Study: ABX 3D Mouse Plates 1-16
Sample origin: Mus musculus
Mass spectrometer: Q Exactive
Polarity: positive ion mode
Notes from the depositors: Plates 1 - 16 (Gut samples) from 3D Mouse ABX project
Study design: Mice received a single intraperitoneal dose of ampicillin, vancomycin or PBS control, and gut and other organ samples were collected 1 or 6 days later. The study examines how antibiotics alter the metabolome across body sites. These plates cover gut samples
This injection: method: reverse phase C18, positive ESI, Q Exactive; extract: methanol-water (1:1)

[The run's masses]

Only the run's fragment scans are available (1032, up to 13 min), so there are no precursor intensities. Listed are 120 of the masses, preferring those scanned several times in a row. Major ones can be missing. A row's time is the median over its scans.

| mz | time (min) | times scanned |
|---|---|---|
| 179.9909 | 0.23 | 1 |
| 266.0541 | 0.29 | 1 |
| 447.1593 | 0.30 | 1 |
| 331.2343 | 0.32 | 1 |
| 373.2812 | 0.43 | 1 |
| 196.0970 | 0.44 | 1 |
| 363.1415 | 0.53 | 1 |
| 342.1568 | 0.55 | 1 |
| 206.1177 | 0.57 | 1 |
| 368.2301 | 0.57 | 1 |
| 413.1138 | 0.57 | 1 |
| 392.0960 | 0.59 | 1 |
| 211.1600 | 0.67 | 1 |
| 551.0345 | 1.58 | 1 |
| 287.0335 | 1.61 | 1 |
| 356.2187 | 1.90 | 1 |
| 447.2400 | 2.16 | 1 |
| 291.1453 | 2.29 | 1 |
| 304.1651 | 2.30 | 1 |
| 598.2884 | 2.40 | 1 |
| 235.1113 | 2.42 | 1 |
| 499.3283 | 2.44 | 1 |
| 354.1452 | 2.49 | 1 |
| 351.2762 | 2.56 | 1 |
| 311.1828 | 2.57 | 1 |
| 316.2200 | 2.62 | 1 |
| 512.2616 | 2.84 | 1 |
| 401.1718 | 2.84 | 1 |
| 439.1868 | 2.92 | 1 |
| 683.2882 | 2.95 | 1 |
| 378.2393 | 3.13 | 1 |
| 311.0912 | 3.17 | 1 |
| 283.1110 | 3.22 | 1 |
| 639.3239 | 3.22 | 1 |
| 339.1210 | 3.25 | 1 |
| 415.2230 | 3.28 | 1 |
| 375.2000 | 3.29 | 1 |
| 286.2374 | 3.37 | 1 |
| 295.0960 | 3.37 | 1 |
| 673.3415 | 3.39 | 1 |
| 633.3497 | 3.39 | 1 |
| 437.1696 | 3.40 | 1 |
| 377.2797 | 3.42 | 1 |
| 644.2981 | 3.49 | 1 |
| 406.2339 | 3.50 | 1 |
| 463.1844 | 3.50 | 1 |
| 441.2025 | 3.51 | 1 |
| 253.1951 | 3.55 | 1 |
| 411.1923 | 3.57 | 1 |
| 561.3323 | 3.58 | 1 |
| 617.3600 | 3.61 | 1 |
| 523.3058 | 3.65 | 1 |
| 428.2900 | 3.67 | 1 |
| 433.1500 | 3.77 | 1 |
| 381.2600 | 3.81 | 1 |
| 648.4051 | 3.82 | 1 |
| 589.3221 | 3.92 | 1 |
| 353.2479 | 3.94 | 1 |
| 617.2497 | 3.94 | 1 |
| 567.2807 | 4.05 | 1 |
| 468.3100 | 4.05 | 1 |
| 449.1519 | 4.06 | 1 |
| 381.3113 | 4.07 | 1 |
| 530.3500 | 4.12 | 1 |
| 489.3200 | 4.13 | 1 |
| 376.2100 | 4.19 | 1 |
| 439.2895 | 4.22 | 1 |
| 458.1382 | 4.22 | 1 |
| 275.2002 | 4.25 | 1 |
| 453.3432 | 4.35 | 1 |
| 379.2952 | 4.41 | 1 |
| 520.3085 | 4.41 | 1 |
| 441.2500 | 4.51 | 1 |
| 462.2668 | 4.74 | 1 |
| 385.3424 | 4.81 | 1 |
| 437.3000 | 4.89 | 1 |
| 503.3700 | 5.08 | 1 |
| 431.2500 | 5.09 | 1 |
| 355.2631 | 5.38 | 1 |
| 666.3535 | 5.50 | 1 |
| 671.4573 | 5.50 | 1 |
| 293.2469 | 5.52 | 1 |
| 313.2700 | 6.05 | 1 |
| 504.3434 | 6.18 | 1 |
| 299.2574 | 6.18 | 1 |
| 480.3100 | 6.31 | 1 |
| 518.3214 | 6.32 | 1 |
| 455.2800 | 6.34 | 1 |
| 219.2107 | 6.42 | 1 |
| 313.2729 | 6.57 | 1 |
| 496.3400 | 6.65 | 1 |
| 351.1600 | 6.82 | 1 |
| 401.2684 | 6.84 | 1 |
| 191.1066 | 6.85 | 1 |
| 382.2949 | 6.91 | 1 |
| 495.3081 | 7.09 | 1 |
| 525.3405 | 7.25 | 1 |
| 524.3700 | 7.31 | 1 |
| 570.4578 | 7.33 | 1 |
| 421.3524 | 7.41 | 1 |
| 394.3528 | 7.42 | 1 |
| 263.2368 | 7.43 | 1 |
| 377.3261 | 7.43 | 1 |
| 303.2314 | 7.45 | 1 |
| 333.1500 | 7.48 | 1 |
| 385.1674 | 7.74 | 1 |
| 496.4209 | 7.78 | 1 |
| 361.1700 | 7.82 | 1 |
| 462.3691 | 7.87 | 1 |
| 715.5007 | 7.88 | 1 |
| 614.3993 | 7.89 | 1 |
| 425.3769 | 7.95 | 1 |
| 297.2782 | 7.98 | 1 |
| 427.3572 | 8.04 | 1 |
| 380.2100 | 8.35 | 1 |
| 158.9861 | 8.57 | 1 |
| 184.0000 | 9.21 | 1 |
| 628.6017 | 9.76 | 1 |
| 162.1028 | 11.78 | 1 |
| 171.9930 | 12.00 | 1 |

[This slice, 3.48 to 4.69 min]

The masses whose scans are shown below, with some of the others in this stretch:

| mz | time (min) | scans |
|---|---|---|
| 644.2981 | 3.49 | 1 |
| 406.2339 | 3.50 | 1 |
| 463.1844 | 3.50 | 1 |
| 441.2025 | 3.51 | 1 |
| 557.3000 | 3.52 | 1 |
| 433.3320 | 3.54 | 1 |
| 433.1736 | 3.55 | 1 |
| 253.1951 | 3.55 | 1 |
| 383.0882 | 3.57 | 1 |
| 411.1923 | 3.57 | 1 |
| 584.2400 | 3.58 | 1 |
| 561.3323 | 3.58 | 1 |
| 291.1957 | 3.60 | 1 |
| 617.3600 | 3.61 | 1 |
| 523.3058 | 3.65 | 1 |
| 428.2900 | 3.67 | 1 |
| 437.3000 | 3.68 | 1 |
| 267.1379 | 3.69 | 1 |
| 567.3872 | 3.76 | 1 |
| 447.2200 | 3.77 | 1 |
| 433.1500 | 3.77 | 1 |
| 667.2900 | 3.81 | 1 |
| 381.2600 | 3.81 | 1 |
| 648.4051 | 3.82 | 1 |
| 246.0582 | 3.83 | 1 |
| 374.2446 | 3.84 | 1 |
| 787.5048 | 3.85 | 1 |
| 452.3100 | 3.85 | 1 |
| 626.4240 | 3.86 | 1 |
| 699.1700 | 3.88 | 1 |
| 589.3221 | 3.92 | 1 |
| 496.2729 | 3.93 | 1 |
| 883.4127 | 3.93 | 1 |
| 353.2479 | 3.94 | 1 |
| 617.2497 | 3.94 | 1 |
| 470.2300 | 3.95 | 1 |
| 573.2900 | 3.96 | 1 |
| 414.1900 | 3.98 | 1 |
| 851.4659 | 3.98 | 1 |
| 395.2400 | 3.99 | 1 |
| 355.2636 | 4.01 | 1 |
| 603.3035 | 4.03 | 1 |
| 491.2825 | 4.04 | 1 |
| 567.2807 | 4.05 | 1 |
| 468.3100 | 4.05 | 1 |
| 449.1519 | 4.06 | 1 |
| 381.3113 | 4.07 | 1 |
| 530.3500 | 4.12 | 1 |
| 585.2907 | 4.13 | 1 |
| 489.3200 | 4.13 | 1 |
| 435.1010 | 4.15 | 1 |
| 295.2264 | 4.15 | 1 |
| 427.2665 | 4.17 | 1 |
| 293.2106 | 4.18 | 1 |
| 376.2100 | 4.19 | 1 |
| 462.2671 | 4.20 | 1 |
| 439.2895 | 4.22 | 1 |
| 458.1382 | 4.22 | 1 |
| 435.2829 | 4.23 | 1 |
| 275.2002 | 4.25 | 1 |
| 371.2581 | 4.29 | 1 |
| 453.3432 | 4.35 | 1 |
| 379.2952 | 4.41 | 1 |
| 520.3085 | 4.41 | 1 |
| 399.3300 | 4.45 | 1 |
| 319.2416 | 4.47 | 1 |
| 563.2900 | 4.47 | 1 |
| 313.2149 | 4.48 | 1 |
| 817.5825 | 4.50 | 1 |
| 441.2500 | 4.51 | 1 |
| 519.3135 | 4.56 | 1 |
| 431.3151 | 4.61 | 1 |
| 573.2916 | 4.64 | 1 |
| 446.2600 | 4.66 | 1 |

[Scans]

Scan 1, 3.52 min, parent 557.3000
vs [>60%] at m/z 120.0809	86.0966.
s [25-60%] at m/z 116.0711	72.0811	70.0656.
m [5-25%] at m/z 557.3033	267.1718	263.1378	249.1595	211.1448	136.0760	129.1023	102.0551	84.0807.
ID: Best ion formula, uncertain: C26H45N4O7S+. Another ion of the same compound would help confirm this.
Peaks:
  m/z 557.3033 C26H45N4O7S+ (precursor)
  m/z 267.1718 C14H23N2O3+
  m/z 249.1595 C14H21N2O2+
  m/z 211.1448 C11H19N2O2+
  m/z 136.0760 C8H10NO+
  m/z 129.1023 C6H13N2O+
  m/z 120.0809 C8H10N+
  m/z 116.0711 C5H10NO2+
  m/z 102.0551 C4H8NO2+
  m/z 86.0966 C5H12N+
  m/z 84.0807 C5H10N+
  m/z 72.0811 C4H10N+
  m/z 70.0656 C4H8N+

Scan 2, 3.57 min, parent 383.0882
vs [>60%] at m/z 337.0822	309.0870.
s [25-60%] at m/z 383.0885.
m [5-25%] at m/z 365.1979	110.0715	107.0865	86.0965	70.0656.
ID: Formula candidates: C19H15N2O7+ 0.71; C11H21N4O7P2+ 0.12. If right, neutral C19H14N2O7, [M+H]+. Under C19H15N2O7+: fragment formulas: 337.0822 C18H13N2O5+, 309.0870 C17H13N2O4+. Neutral losses: CH2O2 to 337.0822, C2H2O3 to 309.0870.

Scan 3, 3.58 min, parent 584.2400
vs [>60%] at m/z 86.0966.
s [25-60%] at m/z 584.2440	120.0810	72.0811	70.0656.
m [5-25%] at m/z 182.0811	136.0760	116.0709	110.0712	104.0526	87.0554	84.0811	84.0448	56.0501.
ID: Formula candidates: C21H38N5O14+ 0.09. By mass alone: 136.0760 C8H10NO+, 120.0810 C8H10N+, 116.0709 C5H10NO2+, 110.0712 C5H8N3+, 87.0554 C3H7N2O+, 86.0966 C5H12N+, 84.0811 C5H10N+, 84.0448 C4H6NO+, 72.0811 C4H10N+, 70.0656 C4H8N+, 56.0501 C3H6N+.

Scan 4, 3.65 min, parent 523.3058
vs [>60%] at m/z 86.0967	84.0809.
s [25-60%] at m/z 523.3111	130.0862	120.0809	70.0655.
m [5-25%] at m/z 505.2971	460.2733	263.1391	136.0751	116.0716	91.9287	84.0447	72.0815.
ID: Formula candidates: C33H39N4O2+ 0.10. By mass alone: 120.0809 C8H10N+, 116.0716 C5H10NO2+, 86.0967 C5H12N+, 84.0809 C5H10N+, 84.0447 C4H6NO+, 72.0815 C4H10N+, 70.0655 C4H8N+.

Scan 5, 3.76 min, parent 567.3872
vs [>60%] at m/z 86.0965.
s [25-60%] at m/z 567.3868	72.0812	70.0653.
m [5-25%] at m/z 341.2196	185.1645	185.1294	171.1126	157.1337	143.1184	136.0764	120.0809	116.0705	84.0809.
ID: Best ion formula, uncertain: C28H51N6O6+. Another ion of the same compound would help confirm this.
Peaks:
  m/z 567.3868 C28H51N6O6+ (precursor)
  m/z 341.2196 C16H29N4O4+
  m/z 185.1645 C10H21N2O+
  m/z 185.1294 C9H17N2O2+
  m/z 171.1126 C8H15N2O2+
  m/z 157.1337 C8H17N2O+
  m/z 143.1184 C7H15N2O+
  m/z 136.0764 C8H10NO+
  m/z 120.0809 C8H10N+
  m/z 116.0705 C5H10NO2+
  m/z 86.0965 C5H12N+
  m/z 84.0809 C5H10N+
  m/z 72.0812 C4H10N+
  m/z 70.0653 C4H8N+

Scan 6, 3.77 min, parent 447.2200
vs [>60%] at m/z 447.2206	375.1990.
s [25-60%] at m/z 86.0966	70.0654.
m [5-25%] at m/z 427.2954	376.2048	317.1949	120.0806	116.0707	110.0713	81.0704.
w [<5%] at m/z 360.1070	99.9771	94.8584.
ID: Formula candidates: C17H31N6O8+ 0.16. By mass alone: 120.0806 C8H10N+, 116.0707 C5H10NO2+, 110.0713 C5H8N3+, 86.0966 C5H12N+, 81.0704 C6H9+, 70.0654 C4H8N+.

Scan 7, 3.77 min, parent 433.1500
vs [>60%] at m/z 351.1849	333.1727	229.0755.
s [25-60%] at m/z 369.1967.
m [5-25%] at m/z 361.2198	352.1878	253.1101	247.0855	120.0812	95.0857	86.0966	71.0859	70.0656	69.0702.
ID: By mass alone: 120.0812 C8H10N+, 95.0857 C7H11+, 86.0966 C5H12N+, 71.0859 C5H11+, 70.0656 C4H8N+, 69.0702 C5H9+.

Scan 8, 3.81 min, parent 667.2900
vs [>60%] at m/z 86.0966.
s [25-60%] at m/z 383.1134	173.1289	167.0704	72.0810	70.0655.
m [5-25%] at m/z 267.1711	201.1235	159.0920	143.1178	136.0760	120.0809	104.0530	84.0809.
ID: Formula candidates: C32H47N2O11S+ 0.13. By mass alone: 159.0920 C10H11N2+, 136.0760 C8H10NO+, 120.0809 C8H10N+, 86.0966 C5H12N+, 84.0809 C5H10N+, 72.0810 C4H10N+, 70.0655 C4H8N+.

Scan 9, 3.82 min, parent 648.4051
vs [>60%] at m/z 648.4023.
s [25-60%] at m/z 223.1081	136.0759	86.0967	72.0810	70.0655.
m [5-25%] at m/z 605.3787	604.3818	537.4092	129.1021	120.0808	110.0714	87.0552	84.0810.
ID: Ion C30H55N7NaO7+, likely [M+Na]+ of C30H55N7O7; structure open. Another ion of the same compound would help confirm this.
Peaks:
  m/z 648.4023 C30H55N7NaO7+ (precursor)
  m/z 605.3787 C29H52N5NaO7+•
  m/z 223.1081 C11H15N2O3+
  m/z 136.0759 C8H10NO+
  m/z 129.1021 C6H13N2O+
  m/z 120.0808 C8H10N+
  m/z 110.0714 C5H8N3+
  m/z 87.0552 C3H7N2O+
  m/z 86.0967 C5H12N+
  m/z 84.0810 C5H10N+
  m/z 72.0810 C4H10N+
  m/z 70.0655 C4H8N+

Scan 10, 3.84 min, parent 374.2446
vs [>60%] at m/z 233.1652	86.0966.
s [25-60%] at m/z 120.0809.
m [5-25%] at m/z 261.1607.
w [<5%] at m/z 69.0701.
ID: Composition C21H32N3O3+; not identified further.
Peaks:
  m/z 261.1607 C15H21N2O2+
  m/z 233.1652 C14H21N2O+
  m/z 120.0809 C8H10N+
  m/z 86.0966 C5H12N+

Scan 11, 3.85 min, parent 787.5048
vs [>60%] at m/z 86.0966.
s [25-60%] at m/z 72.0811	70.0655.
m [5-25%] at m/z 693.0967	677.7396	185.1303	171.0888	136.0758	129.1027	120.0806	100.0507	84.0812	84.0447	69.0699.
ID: By mass alone: 136.0758 C8H10NO+, 129.1027 C6H13N2O+, 120.0806 C8H10N+, 100.0507 C3H6N3O+, 86.0966 C5H12N+, 84.0812 C5H10N+, 84.0447 C4H6NO+, 72.0811 C4H10N+, 70.0655 C4H8N+, 69.0699 C5H9+.

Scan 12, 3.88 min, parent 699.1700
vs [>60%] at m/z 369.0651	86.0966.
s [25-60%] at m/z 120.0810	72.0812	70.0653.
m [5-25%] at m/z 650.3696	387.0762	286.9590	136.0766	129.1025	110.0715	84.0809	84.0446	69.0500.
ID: Formula candidates: C29H35N2O16S+ 0.22. By mass alone: 136.0766 C8H10NO+, 129.1025 C6H13N2O+, 120.0810 C8H10N+, 86.0966 C5H12N+, 84.0809 C5H10N+, 84.0446 C4H6NO+, 72.0812 C4H10N+, 70.0653 C4H8N+.

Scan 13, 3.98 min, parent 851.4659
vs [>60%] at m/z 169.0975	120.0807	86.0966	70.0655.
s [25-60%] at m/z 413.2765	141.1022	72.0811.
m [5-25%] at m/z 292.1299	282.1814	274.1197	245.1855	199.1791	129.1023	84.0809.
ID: Composition C43H63N8O10+; not identified further.
Peaks:
  m/z 282.1814 C14H24N3O3+
  m/z 274.1197 C14H16N3O3+
  m/z 245.1855 C12H25N2O3+
  m/z 169.0975 C8H13N2O2+
  m/z 141.1022 C7H13N2O+
  m/z 129.1023 C6H13N2O+
  m/z 120.0807 C8H10N+
  m/z 86.0966 C5H12N+
  m/z 84.0809 C5H10N+
  m/z 72.0811 C4H10N+
  m/z 70.0655 C4H8N+

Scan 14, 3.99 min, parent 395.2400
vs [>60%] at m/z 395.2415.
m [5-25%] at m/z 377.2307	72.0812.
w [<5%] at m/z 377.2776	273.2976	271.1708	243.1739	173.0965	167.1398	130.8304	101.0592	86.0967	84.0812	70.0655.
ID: Neutral losses: H2O to 377.2307. By mass alone: 86.0967 C5H12N+, 84.0812 C5H10N+, 72.0812 C4H10N+, 70.0655 C4H8N+.

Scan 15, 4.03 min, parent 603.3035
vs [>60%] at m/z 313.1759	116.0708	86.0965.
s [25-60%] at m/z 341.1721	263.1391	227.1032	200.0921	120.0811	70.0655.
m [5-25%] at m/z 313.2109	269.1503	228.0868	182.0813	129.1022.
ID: Ion C30H43N4O9+, likely [M+H]+ of C30H42N4O9; structure open.
Peaks:
  m/z 341.1721 C16H25N2O6+
  m/z 313.1759 C15H25N2O5+
  m/z 269.1503 C13H21N2O4+
  m/z 263.1391 C14H19N2O3+
  m/z 228.0868 C10H14NO5+
  m/z 227.1032 C10H15N2O4+
  m/z 200.0921 C9H14NO4+
  m/z 182.0813 C9H12NO3+
  m/z 129.1022 C6H13N2O+
  m/z 120.0811 C8H10N+
  m/z 116.0708 C5H10NO2+
  m/z 86.0965 C5H12N+
  m/z 70.0655 C4H8N+

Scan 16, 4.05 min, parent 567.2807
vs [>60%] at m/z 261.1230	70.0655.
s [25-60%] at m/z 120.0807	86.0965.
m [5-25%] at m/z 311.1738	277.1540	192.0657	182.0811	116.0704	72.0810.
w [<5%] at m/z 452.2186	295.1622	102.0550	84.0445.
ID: Ion C30H39N4O7+, likely [M+H]+ of C30H38N4O7; structure open.
Peaks:
  m/z 295.1622 C10H23N4O6+
  m/z 277.1540 C15H21N2O3+
  m/z 261.1230 C14H17N2O3+
  m/z 192.0657 C10H10NO3+
  m/z 182.0811 C9H12NO3+
  m/z 120.0807 C8H10N+
  m/z 116.0704 C5H10NO2+
  m/z 102.0550 C4H8NO2+
  m/z 86.0965 C5H12N+
  m/z 84.0445 C4H6NO+
  m/z 72.0810 C4H10N+
  m/z 70.0655 C4H8N+

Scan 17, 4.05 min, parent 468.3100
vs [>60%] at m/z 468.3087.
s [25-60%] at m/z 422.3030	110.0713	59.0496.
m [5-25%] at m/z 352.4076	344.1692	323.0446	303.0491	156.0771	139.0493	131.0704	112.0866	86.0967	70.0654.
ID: By mass alone: 131.0704 C6H11O3+, 112.0866 C5H10N3+, 110.0713 C5H8N3+, 86.0967 C5H12N+, 70.0654 C4H8N+, 59.0496 C3H7O+.

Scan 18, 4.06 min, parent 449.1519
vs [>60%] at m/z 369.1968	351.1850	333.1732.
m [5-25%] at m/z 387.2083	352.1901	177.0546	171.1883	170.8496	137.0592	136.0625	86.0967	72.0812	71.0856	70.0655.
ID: Formula candidates: C25H25N2O4S+ 0.23. Neutral losses: SO3 to 369.1968. By mass alone: 86.0967 C5H12N+, 72.0812 C4H10N+, 71.0856 C5H11+, 70.0655 C4H8N+.

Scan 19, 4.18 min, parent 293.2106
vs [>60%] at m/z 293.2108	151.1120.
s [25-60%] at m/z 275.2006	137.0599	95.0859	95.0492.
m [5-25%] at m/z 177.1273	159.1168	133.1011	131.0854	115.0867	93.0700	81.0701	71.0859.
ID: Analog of FA 18:3;O; mass difference -2.0157, -H2. Formula C18H28O3, [M+H]+. The scaffold is a hypothesis.
Peaks:
  m/z 293.2108 C18H29O3+ (precursor)
  m/z 275.2006 C18H27O2+ (H2O lost)
  m/z 177.1273 C12H17O+
  m/z 159.1168 C12H15+
  m/z 151.1120 C10H15O+
  m/z 133.1011 C10H13+
  m/z 131.0854 C10H11+
  m/z 95.0859 C7H11+
  m/z 95.0492 C6H7O+
  m/z 93.0700 C7H9+
  m/z 81.0701 C6H9+
  m/z 71.0859 C5H11+

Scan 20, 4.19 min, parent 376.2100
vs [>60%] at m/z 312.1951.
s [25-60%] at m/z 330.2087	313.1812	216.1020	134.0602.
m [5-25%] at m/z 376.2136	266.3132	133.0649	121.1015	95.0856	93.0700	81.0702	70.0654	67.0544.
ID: Best ion formula, uncertain: C21H30NO5+.
Peaks:
  m/z 376.2136 C21H30NO5+ (precursor)
  m/z 313.1812 C20H25O3+ (CH5NO2 lost)
  m/z 312.1951 C20H26NO2+ (CH2O2 + H2O lost)
  m/z 216.1020 C13H14NO2+
  m/z 134.0602 C8H8NO+
  m/z 133.0649 C9H9O+
  m/z 121.1015 C9H13+
  m/z 95.0856 C7H11+
  m/z 93.0700 C7H9+
  m/z 81.0702 C6H9+
  m/z 70.0654 C4H8N+
  m/z 67.0544 C5H7+

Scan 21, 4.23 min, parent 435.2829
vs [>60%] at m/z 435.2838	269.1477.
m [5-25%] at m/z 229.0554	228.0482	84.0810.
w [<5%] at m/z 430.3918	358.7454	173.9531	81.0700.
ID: By mass alone: 84.0810 C5H10N+, 81.0700 C6H9+.

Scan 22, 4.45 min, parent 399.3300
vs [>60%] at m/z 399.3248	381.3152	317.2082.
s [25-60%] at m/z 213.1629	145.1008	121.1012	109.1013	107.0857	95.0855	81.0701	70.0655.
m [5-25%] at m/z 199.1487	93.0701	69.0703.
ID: By mass alone: 145.1008 C11H13+, 121.1012 C9H13+, 109.1013 C8H13+, 107.0857 C8H11+, 95.0855 C7H11+, 93.0701 C7H9+, 81.0701 C6H9+, 70.0655 C4H8N+, 69.0703 C5H9+.

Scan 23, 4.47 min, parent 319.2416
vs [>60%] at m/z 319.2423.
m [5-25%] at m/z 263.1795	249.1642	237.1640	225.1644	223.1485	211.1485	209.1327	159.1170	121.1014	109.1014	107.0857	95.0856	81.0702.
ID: Best ion formula, uncertain: C24H31+. This scan alone may not settle the call.
Peaks:
  m/z 319.2423 C24H31+ (precursor)
  m/z 263.1795 C20H23+ (C4H8 lost)
  m/z 249.1642 C19H21+ (C5H10 lost)
  m/z 237.1640 C18H21+ (C6H10 lost)
  m/z 225.1644 C17H21+ (C7H10 lost)
  m/z 223.1485 C17H19+ (C7H12 lost)
  m/z 211.1485 C16H19+
  m/z 209.1327 C16H17+
  m/z 159.1170 C12H15+
  m/z 121.1014 C9H13+
  m/z 109.1014 C8H13+
  m/z 107.0857 C8H11+
  m/z 95.0856 C7H11+
  m/z 81.0702 C6H9+

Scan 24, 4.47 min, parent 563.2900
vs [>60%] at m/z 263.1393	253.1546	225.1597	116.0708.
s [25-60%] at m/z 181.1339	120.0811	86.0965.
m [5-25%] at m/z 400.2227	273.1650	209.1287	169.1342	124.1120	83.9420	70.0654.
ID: Ion C28H43N4O6S+, likely [M+H]+ of C28H42N4O6S; structure open.
Peaks:
  m/z 400.2227 C22H30N3O4+
  m/z 273.1650 C21H21+
  m/z 263.1393 C14H19N2O3+
  m/z 253.1546 C13H21N2O3+
  m/z 225.1597 C12H21N2O2+
  m/z 209.1287 C11H17N2O2+
  m/z 181.1339 C10H17N2O+
  m/z 169.1342 C9H17N2O+
  m/z 124.1120 C8H14N+
  m/z 120.0811 C8H10N+
  m/z 116.0708 C5H10NO2+
  m/z 86.0965 C5H12N+
  m/z 70.0654 C4H8N+

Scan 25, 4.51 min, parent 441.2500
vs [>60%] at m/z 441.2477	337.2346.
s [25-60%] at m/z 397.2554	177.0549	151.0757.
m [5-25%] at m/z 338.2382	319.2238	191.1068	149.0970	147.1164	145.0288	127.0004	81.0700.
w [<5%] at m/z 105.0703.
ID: By mass alone: 149.0970 C10H13O+, 147.1164 C11H15+, 105.0703 C8H9+, 81.0700 C6H9+.

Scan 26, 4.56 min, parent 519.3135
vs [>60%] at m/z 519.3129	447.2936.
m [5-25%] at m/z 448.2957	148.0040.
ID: Tentatively CCCCCCCOCCOCCOCCOCCOCCOCCOCCOCCC(=O)O (C24H48O10, [M+Na]+).
Structure candidates for C24H48O10 [M+Na]+, most likely first:
  CCCCCCCOCCOCCOCCOCCOCCOCCOCCOCCC(=O)O: 0.63
  something else: 0.37

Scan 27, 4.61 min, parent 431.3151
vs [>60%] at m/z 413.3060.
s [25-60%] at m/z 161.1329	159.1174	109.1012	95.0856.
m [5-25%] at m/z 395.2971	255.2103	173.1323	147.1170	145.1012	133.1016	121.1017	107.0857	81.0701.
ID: [M+H-2H2O]+ of C27H46O6; probably CC(CCCC(CO)C(=O)O)C1CCC2C3C(O)CC4CC(O)CCC4(C)C3CC(O)C12C or a near isomer. Likely class: Steroids and steroid derivatives.
Structure candidates for C27H46O6 [M+H-2H2O]+, most likely first:
  CC(CCCC(CO)C(=O)O)C1CCC2C3C(O)CC4CC(O)CCC4(C)C3CC(O)C12C: 0.31
  CC(CCC(O)C(C)C(=O)O)C1CCC2C3C(O)CC4CC(O)CCC4(C)C3CC(O)C12C: 0.07
  CC(CC(O)CC(C)C1CCC2C3C(O)CC4CC(O)CCC4(C)C3CC(O)C12C)C(=O)O: 0.04
  something else: 0.58
Peaks:
  m/z 413.3060 C27H41O3+ (H2O lost)
  m/z 255.2103 C19H27+
  m/z 173.1323 C13H17+
  m/z 161.1329 C12H17+
  m/z 159.1174 C12H15+
  m/z 147.1170 C11H15+
  m/z 145.1012 C11H13+
  m/z 133.1016 C10H13+
  m/z 121.1017 C9H13+
  m/z 109.1012 C8H13+
  m/z 107.0857 C8H11+
  m/z 95.0856 C7H11+
  m/z 81.0701 C6H9+

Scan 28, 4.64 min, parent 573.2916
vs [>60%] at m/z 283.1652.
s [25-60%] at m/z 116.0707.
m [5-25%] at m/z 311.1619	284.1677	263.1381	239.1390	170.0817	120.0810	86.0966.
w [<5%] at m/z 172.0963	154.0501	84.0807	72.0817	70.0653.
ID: By mass alone: 170.0817 C8H12NO3+, 120.0810 C8H10N+, 116.0707 C5H10NO2+, 86.0966 C5H12N+.

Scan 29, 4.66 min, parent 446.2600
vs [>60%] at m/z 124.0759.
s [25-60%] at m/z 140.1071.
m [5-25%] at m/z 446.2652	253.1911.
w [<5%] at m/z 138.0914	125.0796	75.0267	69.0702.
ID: By mass alone: 140.1071 C8H14NO+, 124.0759 C7H10NO+.

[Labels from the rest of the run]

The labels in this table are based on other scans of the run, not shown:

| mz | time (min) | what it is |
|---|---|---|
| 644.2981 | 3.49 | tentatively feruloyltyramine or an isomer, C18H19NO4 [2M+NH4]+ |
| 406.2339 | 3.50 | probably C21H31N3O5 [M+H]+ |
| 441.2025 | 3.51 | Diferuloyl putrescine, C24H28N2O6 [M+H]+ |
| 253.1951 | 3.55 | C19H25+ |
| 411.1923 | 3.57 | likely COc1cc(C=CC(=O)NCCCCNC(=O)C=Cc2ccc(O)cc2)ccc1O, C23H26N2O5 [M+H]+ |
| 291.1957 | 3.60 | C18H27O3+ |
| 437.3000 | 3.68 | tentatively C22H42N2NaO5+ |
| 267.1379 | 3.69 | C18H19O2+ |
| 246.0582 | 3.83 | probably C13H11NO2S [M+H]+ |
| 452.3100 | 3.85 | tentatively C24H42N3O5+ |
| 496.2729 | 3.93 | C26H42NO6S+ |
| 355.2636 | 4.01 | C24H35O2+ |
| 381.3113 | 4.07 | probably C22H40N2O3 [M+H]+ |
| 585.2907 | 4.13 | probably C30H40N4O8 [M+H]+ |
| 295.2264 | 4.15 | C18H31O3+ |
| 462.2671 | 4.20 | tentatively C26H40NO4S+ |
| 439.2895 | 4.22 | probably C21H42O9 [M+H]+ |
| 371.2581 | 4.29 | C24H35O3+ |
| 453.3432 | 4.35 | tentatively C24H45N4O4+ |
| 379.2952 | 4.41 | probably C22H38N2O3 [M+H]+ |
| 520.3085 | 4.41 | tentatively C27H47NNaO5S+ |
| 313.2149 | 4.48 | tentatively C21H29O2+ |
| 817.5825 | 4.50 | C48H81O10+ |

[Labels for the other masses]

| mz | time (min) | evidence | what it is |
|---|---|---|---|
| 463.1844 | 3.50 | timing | probably [M+Na]+ of the molecule that gives 441.2025 (Diferuloyl putrescine) |
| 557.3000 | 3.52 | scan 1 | tentatively C26H45N4O7S+ |
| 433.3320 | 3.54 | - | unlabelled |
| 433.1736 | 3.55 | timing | probably [M+Na]+ of the molecule that gives 411.1923 (C23H26N2O5) |
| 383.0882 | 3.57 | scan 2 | unlabelled |
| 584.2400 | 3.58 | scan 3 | unlabelled |
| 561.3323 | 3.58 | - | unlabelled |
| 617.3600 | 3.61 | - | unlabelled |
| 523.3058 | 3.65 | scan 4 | unlabelled |
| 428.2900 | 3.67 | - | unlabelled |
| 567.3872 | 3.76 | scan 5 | tentatively C28H51N6O6+ |
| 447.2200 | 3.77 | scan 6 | unlabelled |
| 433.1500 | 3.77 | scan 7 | unlabelled |
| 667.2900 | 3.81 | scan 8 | unlabelled |
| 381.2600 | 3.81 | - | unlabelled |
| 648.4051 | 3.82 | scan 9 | probably C30H55N7O7 [M+Na]+ |
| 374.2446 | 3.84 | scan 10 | C21H32N3O3+ |
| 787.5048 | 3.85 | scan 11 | unlabelled |
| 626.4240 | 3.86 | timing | probably [M+H]+ of the molecule that gives 648.4051 (C30H55N7O7) |
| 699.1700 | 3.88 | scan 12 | unlabelled |
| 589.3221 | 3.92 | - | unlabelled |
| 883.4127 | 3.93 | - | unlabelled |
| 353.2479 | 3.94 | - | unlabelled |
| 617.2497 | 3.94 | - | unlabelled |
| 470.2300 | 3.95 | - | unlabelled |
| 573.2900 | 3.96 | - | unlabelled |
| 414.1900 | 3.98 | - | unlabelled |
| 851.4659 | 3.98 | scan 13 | C43H63N8O10+ |
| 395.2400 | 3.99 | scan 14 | unlabelled |
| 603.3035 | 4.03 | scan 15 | probably C30H42N4O9 [M+H]+ |
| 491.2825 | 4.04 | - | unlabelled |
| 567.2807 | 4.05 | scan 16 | probably C30H38N4O7 [M+H]+ |
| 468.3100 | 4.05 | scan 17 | unlabelled |
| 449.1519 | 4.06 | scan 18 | unlabelled |
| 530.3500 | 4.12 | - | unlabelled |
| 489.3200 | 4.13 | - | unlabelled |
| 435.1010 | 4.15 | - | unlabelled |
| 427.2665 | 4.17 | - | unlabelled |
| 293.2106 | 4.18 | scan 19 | probably C18H28O3 [M+H]+ |
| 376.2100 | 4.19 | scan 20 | tentatively C21H30NO5+ |
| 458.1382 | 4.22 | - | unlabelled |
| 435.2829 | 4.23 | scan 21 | unlabelled |
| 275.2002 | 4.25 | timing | probably [M+H-H2O]+ of the molecule that gives 293.2106 (C18H28O3) |
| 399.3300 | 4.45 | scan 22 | unlabelled |
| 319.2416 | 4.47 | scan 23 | tentatively C24H31+ |
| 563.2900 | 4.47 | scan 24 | probably C28H42N4O6S [M+H]+ |
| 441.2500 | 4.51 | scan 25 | unlabelled |
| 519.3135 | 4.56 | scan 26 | tentatively CCCCCCCOCCOCCOCCOCCOCCOCCOCCOCCC(=O)O, C24H48O10 [M+Na]+, usually a lab contaminant |
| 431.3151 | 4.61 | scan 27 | likely CC(CCCC(CO)C(=O)O)C1CCC2C3C(O)CC4CC(O)CCC4(C)C3CC(O)C12C or an isomer, C27H46O6 [M+H-2H2O]+ |
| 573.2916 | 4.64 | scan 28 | unlabelled |
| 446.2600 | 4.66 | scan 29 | unlabelled |

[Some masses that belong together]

- At 3.51 min, 2 masses probably come from one molecule, Diferuloyl putrescine (C24H28N2O6): 441.2025 [M+H]+ and 463.1844 [M+Na]+.
- At 3.57 min, 2 masses probably come from one molecule, likely COc1cc(C=CC(=O)NCCCCNC(=O)C=Cc2ccc(O)cc2)ccc1O (C23H26N2O5): 411.1923 [M+H]+ and 433.1736 [M+Na]+.
- At 3.82 min, 2 masses probably come from one molecule, C30H55N7O7: 648.4051 [M+Na]+ and 626.4240 [M+H]+.
- At 4.18 min, 2 masses probably come from one molecule, C18H28O3: 293.2106 [M+H]+ and 275.2002 [M+H-H2O]+.